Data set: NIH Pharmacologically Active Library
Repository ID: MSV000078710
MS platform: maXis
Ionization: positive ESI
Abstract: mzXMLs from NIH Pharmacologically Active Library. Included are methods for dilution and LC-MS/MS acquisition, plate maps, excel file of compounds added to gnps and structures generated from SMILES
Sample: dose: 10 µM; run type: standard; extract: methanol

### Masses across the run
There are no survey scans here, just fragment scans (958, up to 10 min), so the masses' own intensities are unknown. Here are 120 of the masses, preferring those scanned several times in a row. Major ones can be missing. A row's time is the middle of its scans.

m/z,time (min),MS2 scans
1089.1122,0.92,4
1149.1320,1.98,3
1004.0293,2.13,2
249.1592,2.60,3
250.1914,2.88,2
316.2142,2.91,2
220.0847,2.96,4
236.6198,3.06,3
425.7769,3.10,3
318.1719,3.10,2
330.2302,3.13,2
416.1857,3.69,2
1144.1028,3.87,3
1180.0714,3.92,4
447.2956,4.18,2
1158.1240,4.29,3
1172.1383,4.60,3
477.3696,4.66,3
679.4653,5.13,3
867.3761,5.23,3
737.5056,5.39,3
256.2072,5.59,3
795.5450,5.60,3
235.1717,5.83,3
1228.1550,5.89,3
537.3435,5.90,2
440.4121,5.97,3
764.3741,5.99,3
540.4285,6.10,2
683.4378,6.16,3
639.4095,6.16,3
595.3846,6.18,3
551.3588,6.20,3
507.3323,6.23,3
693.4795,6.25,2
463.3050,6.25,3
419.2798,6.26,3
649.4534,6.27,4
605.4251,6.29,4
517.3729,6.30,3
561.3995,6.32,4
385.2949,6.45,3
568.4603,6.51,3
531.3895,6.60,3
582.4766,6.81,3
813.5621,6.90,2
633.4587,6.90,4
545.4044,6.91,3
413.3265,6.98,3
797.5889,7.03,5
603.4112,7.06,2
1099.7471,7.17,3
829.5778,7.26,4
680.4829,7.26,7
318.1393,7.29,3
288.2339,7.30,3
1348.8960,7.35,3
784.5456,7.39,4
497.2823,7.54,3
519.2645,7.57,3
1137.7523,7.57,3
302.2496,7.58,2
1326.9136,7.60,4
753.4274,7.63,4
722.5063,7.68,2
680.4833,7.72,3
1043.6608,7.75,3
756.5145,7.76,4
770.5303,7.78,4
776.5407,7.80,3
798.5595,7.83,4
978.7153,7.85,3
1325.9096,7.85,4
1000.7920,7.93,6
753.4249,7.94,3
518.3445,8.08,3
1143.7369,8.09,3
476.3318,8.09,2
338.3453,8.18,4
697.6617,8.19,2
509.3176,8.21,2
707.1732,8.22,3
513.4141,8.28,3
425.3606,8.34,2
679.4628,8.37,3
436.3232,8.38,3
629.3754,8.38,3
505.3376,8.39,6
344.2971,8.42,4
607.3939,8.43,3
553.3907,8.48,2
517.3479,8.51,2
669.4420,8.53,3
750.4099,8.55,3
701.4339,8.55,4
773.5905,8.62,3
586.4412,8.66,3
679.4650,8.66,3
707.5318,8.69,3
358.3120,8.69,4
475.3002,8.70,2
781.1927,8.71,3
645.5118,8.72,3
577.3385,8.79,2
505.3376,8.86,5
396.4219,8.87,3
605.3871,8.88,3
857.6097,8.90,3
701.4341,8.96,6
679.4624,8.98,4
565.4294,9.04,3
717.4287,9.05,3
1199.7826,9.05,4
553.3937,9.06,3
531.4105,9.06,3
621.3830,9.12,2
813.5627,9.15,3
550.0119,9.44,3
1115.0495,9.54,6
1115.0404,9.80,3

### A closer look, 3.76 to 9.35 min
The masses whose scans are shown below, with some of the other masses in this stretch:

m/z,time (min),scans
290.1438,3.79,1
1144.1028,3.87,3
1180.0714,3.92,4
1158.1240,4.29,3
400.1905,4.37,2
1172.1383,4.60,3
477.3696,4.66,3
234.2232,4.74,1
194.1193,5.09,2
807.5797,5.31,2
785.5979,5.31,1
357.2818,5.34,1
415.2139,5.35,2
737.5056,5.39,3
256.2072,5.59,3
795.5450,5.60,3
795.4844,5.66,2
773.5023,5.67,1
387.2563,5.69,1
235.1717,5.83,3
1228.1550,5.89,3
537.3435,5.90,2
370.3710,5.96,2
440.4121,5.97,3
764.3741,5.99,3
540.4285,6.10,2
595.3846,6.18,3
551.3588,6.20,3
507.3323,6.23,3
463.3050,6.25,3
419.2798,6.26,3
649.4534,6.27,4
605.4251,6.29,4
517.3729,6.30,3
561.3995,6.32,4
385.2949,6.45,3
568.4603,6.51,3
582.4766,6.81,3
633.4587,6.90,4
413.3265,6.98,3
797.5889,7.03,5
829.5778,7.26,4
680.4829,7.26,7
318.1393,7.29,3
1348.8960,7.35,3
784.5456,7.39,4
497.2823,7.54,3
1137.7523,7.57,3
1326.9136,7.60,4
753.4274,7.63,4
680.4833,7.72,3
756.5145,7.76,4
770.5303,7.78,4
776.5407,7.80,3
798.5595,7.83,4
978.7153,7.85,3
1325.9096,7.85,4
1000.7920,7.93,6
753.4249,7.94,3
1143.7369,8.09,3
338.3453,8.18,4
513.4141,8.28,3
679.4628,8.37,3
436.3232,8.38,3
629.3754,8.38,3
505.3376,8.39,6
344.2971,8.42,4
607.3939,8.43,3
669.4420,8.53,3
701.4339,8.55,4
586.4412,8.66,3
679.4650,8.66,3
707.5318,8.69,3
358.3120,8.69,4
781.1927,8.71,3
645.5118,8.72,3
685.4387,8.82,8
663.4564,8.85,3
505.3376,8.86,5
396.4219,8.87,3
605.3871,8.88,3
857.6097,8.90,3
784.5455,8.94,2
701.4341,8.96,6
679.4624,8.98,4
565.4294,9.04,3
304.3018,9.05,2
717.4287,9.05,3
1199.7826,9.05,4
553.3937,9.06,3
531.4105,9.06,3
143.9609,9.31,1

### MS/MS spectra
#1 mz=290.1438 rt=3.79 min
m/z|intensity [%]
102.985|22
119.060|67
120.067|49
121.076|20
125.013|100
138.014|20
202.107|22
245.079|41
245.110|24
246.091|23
Likely Chloropyramine, CN(C)CCN(Cc1ccc(Cl)cc1)c1ccccn1 (C16H20ClN3, [M+H]+). Much of the strong signal is not assigned to this ion.

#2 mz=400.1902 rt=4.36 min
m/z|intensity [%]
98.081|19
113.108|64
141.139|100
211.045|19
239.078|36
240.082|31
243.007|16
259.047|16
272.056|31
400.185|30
thiethylperazine, CCSc1ccc2c(c1)N(CCCN1CCN(C)CC1)c1ccccc1S2; C22H29N3S2, [M+H]+. No standard was run. Likely class: Benzothiazines.
Peak assignments: 113.108 = C6H13N2+ (piece *CN1CCN(C)CC1); 141.139 = C8H17N2+ (piece *CCCN1CCN(C)CC1); 240.082 = C15H14NS+; 272.056 = C15H14NS2+ (piece *CN1c2ccccc2Sc2ccc(SCC)cc21); 400.185 = precursor
Ranked candidates for C22H29N3S2 [M+H]+: thiethylperazine, CCSc1ccc2c(c1)N(CCCN1CCN(C)CC1)c1ccccc1S2: 0.97; none of these: 0.03

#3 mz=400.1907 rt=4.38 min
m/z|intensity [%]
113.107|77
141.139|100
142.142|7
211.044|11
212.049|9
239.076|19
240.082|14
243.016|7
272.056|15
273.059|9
Likely thiethylperazine, CCSc1ccc2c(c1)N(CCCN1CCN(C)CC1)c1ccccc1S2 (C22H29N3S2, [M+H]+).
Peak assignments: 113.107 = C6H13N2+ (piece *CN1CCN(C)CC1); 141.139 = C8H17N2+ (piece *CCCN1CCN(C)CC1); 240.082 = C15H14NS+; 272.056 = C15H14NS2+ (piece *CN1c2ccccc2Sc2ccc(SCC)cc21)
Ranked candidates for C22H29N3S2 [M+H]+: thiethylperazine, CCSc1ccc2c(c1)N(CCCN1CCN(C)CC1)c1ccccc1S2: 0.86; none of these: 0.14

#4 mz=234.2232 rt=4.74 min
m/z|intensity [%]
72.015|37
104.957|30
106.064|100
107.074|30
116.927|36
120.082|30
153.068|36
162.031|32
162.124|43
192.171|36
Ion formula probably C16H28N+. Much of the strong signal is not assigned to this ion.

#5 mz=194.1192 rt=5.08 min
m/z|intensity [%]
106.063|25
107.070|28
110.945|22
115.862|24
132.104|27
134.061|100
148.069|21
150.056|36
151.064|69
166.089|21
Tentatively Ethyl 4-(dimethylamino)benzoate, CCOC(=O)c1ccc(N(C)C)cc1 (C11H15NO2, [M+H]+). Much of the strong signal is not assigned to this ion.

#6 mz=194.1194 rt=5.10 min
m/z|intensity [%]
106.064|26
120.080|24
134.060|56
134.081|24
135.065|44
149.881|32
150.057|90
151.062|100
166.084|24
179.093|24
Tentatively Ethyl 4-(dimethylamino)benzoate, CCOC(=O)c1ccc(N(C)C)cc1 (C11H15NO2, [M+H]+). Much of the strong signal is not assigned to this ion.

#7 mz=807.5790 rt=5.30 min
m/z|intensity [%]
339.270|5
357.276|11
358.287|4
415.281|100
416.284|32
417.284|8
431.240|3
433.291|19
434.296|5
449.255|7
The ion is C48H80NaO8+. A better scan would help confirm this.
Peak assignments: 339.270 = C24H35O+

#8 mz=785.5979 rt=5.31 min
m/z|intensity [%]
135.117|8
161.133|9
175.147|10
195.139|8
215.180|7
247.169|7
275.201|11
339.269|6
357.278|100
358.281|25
The ion is C48H81O8+.
Peak assignments: 135.117 = C10H15+; 161.133 = C12H17+; 175.147 = C13H19+; 195.139 = C12H19O2+; 215.180 = C16H23+; 247.169 = C16H23O2+; 275.201 = C18H27O2+; 339.269 = C24H35O+; 357.278 = C24H37O2+

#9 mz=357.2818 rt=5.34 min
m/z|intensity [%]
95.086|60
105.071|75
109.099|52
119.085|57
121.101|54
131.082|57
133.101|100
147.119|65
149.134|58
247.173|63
Ion formula probably C24H37O2+.
Peak assignments: 95.086 = C7H11+; 105.071 = C8H9+; 109.099 = C8H13+; 119.085 = C9H11+; 121.101 = C9H13+; 133.101 = C10H13+

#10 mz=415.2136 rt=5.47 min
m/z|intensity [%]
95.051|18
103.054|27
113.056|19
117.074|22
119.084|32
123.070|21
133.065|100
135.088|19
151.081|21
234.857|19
Ion formula probably C22H32NaO6+. A better scan would help confirm this. Much of the strong signal is not assigned to this ion.

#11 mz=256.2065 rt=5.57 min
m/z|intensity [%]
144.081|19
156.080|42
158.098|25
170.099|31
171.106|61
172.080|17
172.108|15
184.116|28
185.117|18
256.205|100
Ion formula probably C18H26N+.

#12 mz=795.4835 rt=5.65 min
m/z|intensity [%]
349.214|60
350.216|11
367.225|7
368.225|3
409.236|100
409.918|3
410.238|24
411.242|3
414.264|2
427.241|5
The ion is C48H68NaO8+.

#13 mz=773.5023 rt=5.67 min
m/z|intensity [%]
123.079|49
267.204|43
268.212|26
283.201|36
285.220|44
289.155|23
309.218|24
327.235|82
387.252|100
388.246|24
Ion formula probably C48H69O8+. Another ion of the same compound would help confirm this. Much of the strong signal is not assigned to this ion.

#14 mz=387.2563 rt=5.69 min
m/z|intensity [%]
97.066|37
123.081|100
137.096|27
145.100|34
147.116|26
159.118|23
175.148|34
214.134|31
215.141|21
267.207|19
Likely Medroxyprogesterone acetate, CC(=O)OC1(C(C)=O)CCC2C3CC(C)C4=CC(=O)CCC4(C)C3CCC21C or a close isomer (C24H34O4, [M+H]+).
Peak assignments: 97.066 = C6H9O+; 123.081 = C8H11O+; 137.096 = C9H13O+; 145.100 = C11H13+; 147.116 = C11H15+; 159.118 = C12H15+; 175.148 = C13H19+; 215.141 = C15H19O+; 267.207 = C20H27+
Ranked candidates for C24H34O4 [M+H]+: Medroxyprogesterone acetate, CC(=O)OC1(C(C)=O)CCC2C3CC(C)C4=CC(=O)CCC4(C)C3CCC21C: 0.26; CC(=O)OC1(C(C)=O)CCC2C3C(C)C(C)=C4CC(=O)CCC4C3CCC21C: 0.16; CC(=O)OC1(C(C)=O)CCC2C3CC(C)(C)C4=CC(=O)CCC4C3CCC21C: 0.06; CC(=O)OC1(C(C)=O)CCC2C3CC(C)C4=CC(=O)CCC4C3C(C)CC21C: 0.06; CC(=O)OC1(C(C)=O)CC(C)C2C3CC(C)C4=CC(=O)CCC4C3CCC21C: 0.03; none of these: 0.43

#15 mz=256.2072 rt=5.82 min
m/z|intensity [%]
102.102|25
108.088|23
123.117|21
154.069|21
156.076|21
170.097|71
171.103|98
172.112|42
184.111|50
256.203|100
Ion formula probably C18H26N+. A better scan would help confirm this.

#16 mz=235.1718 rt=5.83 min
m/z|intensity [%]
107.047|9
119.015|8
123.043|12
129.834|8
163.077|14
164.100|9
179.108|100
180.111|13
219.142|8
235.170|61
The ion is C15H23O2+. A better scan would help confirm this.
Peak assignments: 123.043 = C7H7O2+; 163.077 = C10H11O2+ (C5H12 lost); 179.108 = C11H15O2+ (C4H8 lost); 235.170 = precursor

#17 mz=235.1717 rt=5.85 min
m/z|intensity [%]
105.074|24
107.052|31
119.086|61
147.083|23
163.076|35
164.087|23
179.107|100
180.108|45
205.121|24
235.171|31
Ion formula probably C15H23O2+. A better scan would help confirm this. Much of the strong signal is not assigned to this ion.

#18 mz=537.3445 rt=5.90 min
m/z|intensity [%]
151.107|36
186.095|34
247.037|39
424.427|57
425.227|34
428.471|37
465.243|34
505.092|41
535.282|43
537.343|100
Ion formula probably C28H50NaO8+. A better scan would help confirm this. Much of the strong signal is not assigned to this ion.

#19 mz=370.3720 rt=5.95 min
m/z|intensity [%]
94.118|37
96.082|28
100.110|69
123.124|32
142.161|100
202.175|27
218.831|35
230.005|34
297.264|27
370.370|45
Ion formula probably C23H48NO2+. A better scan would help confirm this. Much of the strong signal is not assigned to this ion.

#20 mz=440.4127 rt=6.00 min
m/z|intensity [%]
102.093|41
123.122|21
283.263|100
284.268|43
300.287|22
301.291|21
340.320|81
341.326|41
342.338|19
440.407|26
Likely formula C27H53NO3 ([M+H]+, ion C27H54NO3+). Likely class: Fatty Acyls. A better scan would help confirm this.
Peak assignments: 283.263 = C18H35O2+; 300.287 = C18H38NO2+; 340.320 = C21H42NO2+; 342.338 = C21H44NO2+ (C6H10O lost); 440.407 = precursor
Ranked candidates for C27H53NO3 [M+H]+: CCCCCCCCCCCCCCCC(=O)OCCN1C(C)(C)CC(O)CC1(C)C (in silico): 0.19; none of these: 0.81

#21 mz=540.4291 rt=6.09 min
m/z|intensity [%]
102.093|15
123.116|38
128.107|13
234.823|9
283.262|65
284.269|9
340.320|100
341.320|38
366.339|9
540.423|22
Likely formula C31H57NO6 ([M+H]+, ion C31H58NO6+). Likely class: Fatty Acyls.
Peak assignments: 102.093 = C5H12NO+; 123.116 = C9H15+; 128.107 = C7H14NO+; 283.262 = C18H35O2+; 340.320 = C21H42NO2+; 366.339 = C23H44NO2+; 540.423 = precursor
Ranked candidates for C31H57NO6 [M+H]+: CCCCCCCCCCCCCCCC(=O)OCCN1C(C)(C)CC(OC(=O)CCC(=O)O)CC1(C)C (in silico): 0.23; none of these: 0.77

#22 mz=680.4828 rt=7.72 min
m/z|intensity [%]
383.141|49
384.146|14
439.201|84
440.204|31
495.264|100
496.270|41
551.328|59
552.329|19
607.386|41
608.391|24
The ion is C42H67NO4P+. Likely class: Organic phosphoric acids and derivatives.
Peak assignments: 383.141 = C22H24O4P+; 439.201 = C26H32O4P+; 495.264 = C30H40O4P+; 551.328 = C34H48O4P+; 607.386 = C38H56O4P+ (C4H11N lost); 608.391 = C37H55NO4P+ (C5H12 lost)

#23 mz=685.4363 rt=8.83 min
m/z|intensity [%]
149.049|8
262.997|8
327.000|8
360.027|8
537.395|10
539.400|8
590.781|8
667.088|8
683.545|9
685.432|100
Ion formula probably C42H63NaO4P+. Another ion of the same compound would help confirm this.

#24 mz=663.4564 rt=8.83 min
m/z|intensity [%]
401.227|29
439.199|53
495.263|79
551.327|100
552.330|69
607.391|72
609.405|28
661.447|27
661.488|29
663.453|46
Tentatively Tris(2,4-di-tert-butylphenyl)phosphate, CC(C)(C)c1ccc(OP(=O)(Oc2ccc(C(C)(C)C)cc2C(C)(C)C)Oc2ccc(C(C)(C)C)cc2C(C)(C)C)c(C(C)(C)C)c1 (C42H63O4P, [M+H]+).
Peak assignments: 401.227 = C24H34O3P+; 439.199 = C26H32O4P+; 495.263 = C30H40O4P+; 551.327 = C34H48O4P+; 607.391 = C38H56O4P+ (C4H8 lost); 609.405 = C38H58O4P+ (C4H6 lost)
Ranked candidates for C42H63O4P [M+H]+: Tris(2,4-di-tert-butylphenyl)phosphate, CC(C)(C)c1ccc(OP(=O)(Oc2ccc(C(C)(C)C)cc2C(C)(C)C)Oc2ccc(C(C)(C)C)cc2C(C)(C)C)c(C(C)(C)C)c1: 0.52; tris(3,4-ditert-butylphenyl) phosphate, CC(C)(C)c1ccc(OP(=O)(Oc2ccc(C(C)(C)C)c(C(C)(C)C)c2)Oc2ccc(C(C)(C)C)c(C(C)(C)C)c2)cc1C(C)(C)C: 0.03; none of these: 0.45

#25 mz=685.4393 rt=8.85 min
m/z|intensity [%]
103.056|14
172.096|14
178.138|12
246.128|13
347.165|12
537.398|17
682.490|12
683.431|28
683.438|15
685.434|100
The ion is C42H63NaO4P+. Another ion of the same compound would help confirm this.

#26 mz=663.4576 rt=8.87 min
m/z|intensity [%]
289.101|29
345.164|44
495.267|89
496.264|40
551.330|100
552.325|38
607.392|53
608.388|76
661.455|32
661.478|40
Ion formula probably C42H64O4P+.

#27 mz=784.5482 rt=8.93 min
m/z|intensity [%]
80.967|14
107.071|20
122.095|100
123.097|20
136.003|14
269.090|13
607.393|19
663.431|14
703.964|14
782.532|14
Ion formula probably C43H79NO9P+.
Peak assignments: 107.071 = C4H11O3+; 122.095 = C8H12N+; 607.393 = C31H60O9P+

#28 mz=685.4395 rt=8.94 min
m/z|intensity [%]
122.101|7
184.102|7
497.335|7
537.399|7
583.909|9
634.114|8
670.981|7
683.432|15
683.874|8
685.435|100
Ion formula probably C42H63NaO4P+. Another ion of the same compound would help confirm this.

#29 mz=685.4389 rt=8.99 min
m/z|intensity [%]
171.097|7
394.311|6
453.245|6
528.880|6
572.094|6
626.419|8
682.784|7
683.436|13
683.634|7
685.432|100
The ion is C42H63NaO4P+. Another ion of the same compound would help confirm this.

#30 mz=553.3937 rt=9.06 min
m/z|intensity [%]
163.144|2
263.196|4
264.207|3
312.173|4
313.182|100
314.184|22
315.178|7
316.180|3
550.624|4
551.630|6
Ion formula probably C30H58NaO5S+.
Peak assignments: 263.196 = C15H28NaO2+
Ranked candidates for C30H58O5S [M+Na]+: Didodecyl 3,3'-sulphinylbispropionate, CCCCCCCCCCCCOC(=O)CC[S+]([O-])CCC(=O)OCCCCCCCCCCCC: 0.37; none of these: 0.63

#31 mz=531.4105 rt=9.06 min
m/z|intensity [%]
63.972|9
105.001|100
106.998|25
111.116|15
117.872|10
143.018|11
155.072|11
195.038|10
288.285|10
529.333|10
[M+H]+ of C30H58O5S; a weak lead is Didodecyl 3,3'-sulphinylbispropionate, CCCCCCCCCCCCOC(=O)CC[S+]([O-])CCC(=O)OCCCCCCCCCCCC or something close to it.
Peak assignments: 105.001 = C3H5O2S+; 106.998 = C2H3O5+; 111.116 = C8H15+

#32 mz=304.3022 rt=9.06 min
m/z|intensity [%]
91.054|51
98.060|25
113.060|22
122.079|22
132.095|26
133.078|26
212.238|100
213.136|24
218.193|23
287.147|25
Ion formula probably C21H38N+. Much of the strong signal is not assigned to this ion.

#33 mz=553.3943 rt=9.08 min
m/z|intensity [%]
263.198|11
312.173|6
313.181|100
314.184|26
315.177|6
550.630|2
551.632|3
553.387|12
Elutes with scan 31, and the two masses fit one molecule, C30H58O5S, as [M+H]+ there and [M+Na]+ here. That would make the ion C30H58NaO5S+.
Ranked candidates for C30H58O5S [M+Na]+: Didodecyl 3,3'-sulphinylbispropionate, CCCCCCCCCCCCOC(=O)CC[S+]([O-])CCC(=O)OCCCCCCCCCCCC: 0.24; none of these: 0.76

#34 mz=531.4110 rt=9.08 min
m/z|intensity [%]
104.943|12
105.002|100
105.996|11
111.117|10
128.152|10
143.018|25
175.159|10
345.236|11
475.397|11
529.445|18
Ion formula probably C30H59O5S+.
Peak assignments: 105.002 = C3H5O2S+; 111.117 = C8H15+
Ranked candidates for C30H58O5S [M+H]+: Didodecyl 3,3'-sulphinylbispropionate, CCCCCCCCCCCCOC(=O)CC[S+]([O-])CCC(=O)OCCCCCCCCCCCC: 0.38; none of these: 0.62

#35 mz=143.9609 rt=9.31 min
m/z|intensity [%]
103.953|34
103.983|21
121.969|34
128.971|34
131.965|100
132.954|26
Reads as inorganic or metal-containing ion.

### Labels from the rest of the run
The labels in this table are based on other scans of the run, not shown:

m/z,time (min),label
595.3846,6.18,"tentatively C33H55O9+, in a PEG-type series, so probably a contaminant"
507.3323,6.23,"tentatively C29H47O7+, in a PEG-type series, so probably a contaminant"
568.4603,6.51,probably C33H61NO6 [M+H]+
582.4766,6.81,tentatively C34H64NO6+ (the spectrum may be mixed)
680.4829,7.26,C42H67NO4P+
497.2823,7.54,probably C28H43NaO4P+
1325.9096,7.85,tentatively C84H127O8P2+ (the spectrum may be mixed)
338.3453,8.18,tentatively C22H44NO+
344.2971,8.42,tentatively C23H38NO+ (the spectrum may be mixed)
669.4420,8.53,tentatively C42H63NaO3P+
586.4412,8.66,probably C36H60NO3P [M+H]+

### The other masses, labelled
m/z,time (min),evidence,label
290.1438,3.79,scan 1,"likely Chloropyramine, C16H20ClN3 [M+H]+ (the spectrum may be mixed)"
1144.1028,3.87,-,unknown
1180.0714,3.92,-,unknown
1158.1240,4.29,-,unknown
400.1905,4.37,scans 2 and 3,"thiethylperazine, C22H29N3S2 [M+H]+"
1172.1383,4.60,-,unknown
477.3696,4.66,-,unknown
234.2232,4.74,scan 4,tentatively C16H28N+ (the spectrum may be mixed)
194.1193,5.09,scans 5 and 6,"tentatively Ethyl 4-(dimethylamino)benzoate, C11H15NO2 [M+H]+ (the spectrum may be mixed)"
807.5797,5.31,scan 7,probably C48H80NaO8+
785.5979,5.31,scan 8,C48H81O8+
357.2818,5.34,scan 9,tentatively C24H37O2+
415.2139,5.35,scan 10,tentatively C22H32NaO6+ (the spectrum may be mixed)
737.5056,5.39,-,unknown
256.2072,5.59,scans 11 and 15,tentatively C18H26N+
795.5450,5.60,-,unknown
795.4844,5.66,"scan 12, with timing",probably [2M+Na]+ of the molecule that gives 387.2563 (likely Medroxyprogesterone acetate or an isomer)
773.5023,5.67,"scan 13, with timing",probably [2M+H]+ of the molecule that gives 387.2563 (likely Medroxyprogesterone acetate or an isomer)
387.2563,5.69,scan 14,"likely Medroxyprogesterone acetate or an isomer, C24H34O4 [M+H]+"
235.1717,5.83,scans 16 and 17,probably C15H23O2+
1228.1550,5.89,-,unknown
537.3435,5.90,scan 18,"tentatively C28H50NaO8+ (the spectrum may be mixed), in a PEG-type series, so probably a contaminant"
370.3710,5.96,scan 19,tentatively C23H48NO2+ (the spectrum may be mixed)
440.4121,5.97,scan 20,probably C27H53NO3 [M+H]+
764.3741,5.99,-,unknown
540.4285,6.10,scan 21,probably C31H57NO6 [M+H]+
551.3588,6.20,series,"likely a PEG-type polymer or detergent, one of a series with steps of C2H4O"
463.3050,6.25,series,"likely a PEG-type polymer or detergent, one of a series with steps of C2H4O"
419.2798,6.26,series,"likely a PEG-type polymer or detergent, one of a series with steps of C2H4O"
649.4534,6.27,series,"likely a PEG-type polymer or detergent, one of a series with steps of C2H4O"
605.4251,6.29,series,"likely a PEG-type polymer or detergent, one of a series with steps of C2H4O"
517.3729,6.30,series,"likely a PEG-type polymer or detergent, one of a series with steps of C2H4O"
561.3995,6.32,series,"likely a PEG-type polymer or detergent, one of a series with steps of C2H4O"
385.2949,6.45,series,"likely a PEG-type polymer or detergent, one of a series with steps of C2H4O"
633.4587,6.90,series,"likely a PEG-type polymer or detergent, one of a series with steps of C2H4O"
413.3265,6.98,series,"likely a PEG-type polymer or detergent, one of a series with steps of C2H4O"
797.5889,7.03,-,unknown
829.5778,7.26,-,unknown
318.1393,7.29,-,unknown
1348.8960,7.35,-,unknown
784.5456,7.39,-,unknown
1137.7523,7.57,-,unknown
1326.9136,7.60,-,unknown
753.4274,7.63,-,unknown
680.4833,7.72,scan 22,C42H67NO4P+
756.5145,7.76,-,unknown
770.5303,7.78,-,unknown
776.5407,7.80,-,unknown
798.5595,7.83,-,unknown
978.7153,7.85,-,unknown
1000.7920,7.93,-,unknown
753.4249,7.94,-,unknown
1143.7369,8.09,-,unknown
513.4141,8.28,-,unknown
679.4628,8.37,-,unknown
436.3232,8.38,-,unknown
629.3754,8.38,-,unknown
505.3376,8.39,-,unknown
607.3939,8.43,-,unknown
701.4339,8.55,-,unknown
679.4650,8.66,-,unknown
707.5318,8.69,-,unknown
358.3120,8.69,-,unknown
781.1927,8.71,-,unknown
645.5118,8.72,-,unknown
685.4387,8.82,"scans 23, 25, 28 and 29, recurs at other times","tentatively C42H63NaO4P+ (perhaps background, or a peak's tail)"
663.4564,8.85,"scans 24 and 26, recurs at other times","tentatively Tris(2,4-di-tert-butylphenyl)phosphate, C42H63O4P [M+H]+, usually a lab contaminant (perhaps background, or a peak's tail)"
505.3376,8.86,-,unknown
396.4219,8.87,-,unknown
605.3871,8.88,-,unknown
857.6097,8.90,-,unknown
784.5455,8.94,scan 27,tentatively C43H79NO9P+
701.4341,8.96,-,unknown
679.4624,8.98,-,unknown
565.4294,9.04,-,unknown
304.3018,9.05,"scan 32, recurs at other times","tentatively C21H38N+ (the spectrum may be mixed) (perhaps background, or a peak's tail)"
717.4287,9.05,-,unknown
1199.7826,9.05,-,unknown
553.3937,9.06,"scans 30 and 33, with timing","probably [M+Na]+ of the molecule that gives 531.4105 (tentatively Didodecyl 3,3'-sulphinylbispropionate or an isomer), usually a lab contaminant"
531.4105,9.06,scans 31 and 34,"tentatively Didodecyl 3,3'-sulphinylbispropionate or an isomer, C30H58O5S [M+H]+, usually a lab contaminant"
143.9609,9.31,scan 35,probably an inorganic or metal-containing ion

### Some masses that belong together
- At 5.69 min, 3 masses probably come from one molecule, likely Medroxyprogesterone acetate or an isomer (C24H34O4): 387.2563 [M+H]+, 773.5023 [2M+H]+ and 795.4844 [2M+Na]+.
- At 9.06 min, 2 masses probably come from one molecule, tentatively Didodecyl 3,3'-sulphinylbispropionate or an isomer (C30H58O5S), usually a lab contaminant: 531.4105 [M+H]+ and 553.3937 [M+Na]+.